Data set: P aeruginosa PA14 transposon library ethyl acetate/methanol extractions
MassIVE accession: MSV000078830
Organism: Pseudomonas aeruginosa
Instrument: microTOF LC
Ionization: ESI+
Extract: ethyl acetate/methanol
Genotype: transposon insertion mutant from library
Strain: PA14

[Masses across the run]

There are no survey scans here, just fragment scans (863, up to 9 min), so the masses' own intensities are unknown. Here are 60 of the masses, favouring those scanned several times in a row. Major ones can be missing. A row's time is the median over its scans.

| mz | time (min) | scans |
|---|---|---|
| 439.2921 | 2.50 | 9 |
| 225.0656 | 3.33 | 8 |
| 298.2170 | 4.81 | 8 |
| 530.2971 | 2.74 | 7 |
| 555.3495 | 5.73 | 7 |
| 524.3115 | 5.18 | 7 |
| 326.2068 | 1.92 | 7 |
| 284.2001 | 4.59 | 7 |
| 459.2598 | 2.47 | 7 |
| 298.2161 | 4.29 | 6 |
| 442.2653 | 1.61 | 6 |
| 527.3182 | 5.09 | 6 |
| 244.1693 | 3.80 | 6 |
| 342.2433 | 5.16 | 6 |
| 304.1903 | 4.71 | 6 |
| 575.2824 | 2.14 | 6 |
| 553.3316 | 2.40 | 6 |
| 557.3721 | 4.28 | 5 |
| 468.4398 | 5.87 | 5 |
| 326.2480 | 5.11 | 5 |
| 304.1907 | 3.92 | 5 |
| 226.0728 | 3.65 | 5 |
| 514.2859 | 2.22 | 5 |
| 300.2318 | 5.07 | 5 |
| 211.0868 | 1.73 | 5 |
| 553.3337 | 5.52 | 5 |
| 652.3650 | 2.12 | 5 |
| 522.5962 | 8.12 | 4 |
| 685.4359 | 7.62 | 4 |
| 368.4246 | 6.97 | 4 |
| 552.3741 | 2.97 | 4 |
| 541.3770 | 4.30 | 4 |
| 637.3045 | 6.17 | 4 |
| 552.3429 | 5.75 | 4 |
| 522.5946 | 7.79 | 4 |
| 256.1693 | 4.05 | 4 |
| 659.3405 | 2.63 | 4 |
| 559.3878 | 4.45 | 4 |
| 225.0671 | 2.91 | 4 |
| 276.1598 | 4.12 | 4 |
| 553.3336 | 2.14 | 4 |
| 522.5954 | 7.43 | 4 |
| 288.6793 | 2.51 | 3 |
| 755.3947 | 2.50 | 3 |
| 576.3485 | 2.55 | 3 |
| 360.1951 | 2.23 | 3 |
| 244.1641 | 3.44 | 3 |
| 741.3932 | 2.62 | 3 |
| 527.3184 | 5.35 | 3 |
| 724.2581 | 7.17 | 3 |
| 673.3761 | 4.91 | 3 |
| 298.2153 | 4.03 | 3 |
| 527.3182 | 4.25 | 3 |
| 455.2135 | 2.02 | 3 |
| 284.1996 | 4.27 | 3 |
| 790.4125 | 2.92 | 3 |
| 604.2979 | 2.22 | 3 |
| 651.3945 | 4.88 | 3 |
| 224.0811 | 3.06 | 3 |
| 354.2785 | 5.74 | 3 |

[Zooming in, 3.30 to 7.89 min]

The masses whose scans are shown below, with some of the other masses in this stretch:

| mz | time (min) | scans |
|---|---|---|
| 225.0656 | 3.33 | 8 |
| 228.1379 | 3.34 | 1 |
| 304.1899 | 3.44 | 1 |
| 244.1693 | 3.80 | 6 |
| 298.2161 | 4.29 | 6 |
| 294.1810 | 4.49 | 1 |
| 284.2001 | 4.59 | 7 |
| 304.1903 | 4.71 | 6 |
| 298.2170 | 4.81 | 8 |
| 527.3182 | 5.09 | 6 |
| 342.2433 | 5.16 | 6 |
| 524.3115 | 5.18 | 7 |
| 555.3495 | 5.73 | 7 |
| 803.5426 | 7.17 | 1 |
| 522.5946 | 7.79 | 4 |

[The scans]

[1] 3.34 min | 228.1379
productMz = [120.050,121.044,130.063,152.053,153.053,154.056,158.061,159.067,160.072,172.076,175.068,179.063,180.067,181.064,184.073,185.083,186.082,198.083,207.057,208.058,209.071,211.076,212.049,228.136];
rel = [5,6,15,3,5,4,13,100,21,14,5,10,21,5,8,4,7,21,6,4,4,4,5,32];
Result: Ion formula probably C15H18NO+.
Ranked candidates for C15H17NO [M+H]+:
  CCC=CCCc1cc(=O)c2ccccc2[nH]1 (in silico) 11%
  2-[(E)-3-methylpent-2-enyl]-1H-quinolin-4-one, CCC(C)=CCc1cc(=O)c2ccccc2[nH]1 9%
  something else 80%
Peak formulas, by exact mass:
  130.063 C9H8N+
  158.061 C10H8NO+
  172.076 C11H10NO+
  228.136 C15H18NO+ (precursor)

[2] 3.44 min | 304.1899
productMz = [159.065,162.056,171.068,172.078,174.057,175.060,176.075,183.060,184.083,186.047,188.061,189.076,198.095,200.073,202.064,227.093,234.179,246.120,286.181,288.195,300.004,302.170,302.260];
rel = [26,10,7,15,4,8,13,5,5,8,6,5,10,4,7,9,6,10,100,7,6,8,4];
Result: Ion formula probably C18H26NO3+. This scan alone may not settle the call.
Peak formulas, by exact mass:
  162.056 C9H8NO2+
  286.181 C18H24NO2+

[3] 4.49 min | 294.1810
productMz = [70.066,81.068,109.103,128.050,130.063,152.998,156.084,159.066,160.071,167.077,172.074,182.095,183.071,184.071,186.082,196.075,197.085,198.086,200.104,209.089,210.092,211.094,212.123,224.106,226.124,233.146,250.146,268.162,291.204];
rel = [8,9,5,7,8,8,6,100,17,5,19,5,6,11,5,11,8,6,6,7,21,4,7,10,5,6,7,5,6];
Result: Tentatively 2-Nonylquinolin-4(1h)-One, CCCCCCCCCc1cc(=O)c2ccccc2[nH]1 (C18H25NO, [M+Na]+). This scan alone may not settle the call.
Ranked candidates for C18H25NO [M+Na]+:
  2-Nonylquinolin-4(1h)-One, CCCCCCCCCc1cc(=O)c2ccccc2[nH]1 51%
  something else 49%
Peak formulas, by exact mass:
  70.066 C4H8N+
  109.103 C8H13+
  128.050 C9H6N+
  130.063 C7H9NNa+
  184.071 C10H11NNaO+
  196.075 C11H11NNaO+
  200.104 C11H15NNaO+
  224.106 C13H15NNaO+

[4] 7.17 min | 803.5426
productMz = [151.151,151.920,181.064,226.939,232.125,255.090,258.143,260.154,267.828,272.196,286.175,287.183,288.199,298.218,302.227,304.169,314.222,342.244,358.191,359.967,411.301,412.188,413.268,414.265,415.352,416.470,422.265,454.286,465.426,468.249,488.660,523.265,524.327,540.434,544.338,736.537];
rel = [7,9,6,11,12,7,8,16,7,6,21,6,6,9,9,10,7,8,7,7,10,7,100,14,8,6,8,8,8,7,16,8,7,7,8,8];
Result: The ion is C48H76NaO8+. This scan alone may not settle the call.
Peak formulas, by exact mass:
  415.352 C26H48NaO2+

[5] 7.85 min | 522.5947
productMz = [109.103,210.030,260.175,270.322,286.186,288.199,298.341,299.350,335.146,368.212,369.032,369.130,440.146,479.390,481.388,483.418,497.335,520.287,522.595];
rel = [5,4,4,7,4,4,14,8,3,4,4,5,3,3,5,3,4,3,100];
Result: Ion formula probably C36H76N+. This scan alone may not settle the call.

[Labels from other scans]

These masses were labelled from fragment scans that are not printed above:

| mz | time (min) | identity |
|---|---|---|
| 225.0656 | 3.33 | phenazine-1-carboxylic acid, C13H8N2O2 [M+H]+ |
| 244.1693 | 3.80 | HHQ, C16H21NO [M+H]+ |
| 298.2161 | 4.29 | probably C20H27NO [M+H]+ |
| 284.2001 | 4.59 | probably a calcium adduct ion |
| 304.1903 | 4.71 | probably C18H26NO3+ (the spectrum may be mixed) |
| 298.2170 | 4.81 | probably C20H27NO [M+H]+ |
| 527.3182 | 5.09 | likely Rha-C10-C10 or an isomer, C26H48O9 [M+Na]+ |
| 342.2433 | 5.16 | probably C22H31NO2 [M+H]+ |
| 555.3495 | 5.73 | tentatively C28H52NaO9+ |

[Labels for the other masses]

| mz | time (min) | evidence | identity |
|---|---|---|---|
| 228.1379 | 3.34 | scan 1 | tentatively C15H18NO+ |
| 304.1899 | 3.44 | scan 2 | tentatively C18H26NO3+ |
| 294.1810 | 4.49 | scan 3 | tentatively 2-Nonylquinolin-4(1h)-One, C18H25NO [M+Na]+ |
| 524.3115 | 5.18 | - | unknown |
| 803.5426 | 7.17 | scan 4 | probably C48H76NaO8+ |
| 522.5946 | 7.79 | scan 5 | tentatively C36H76N+ |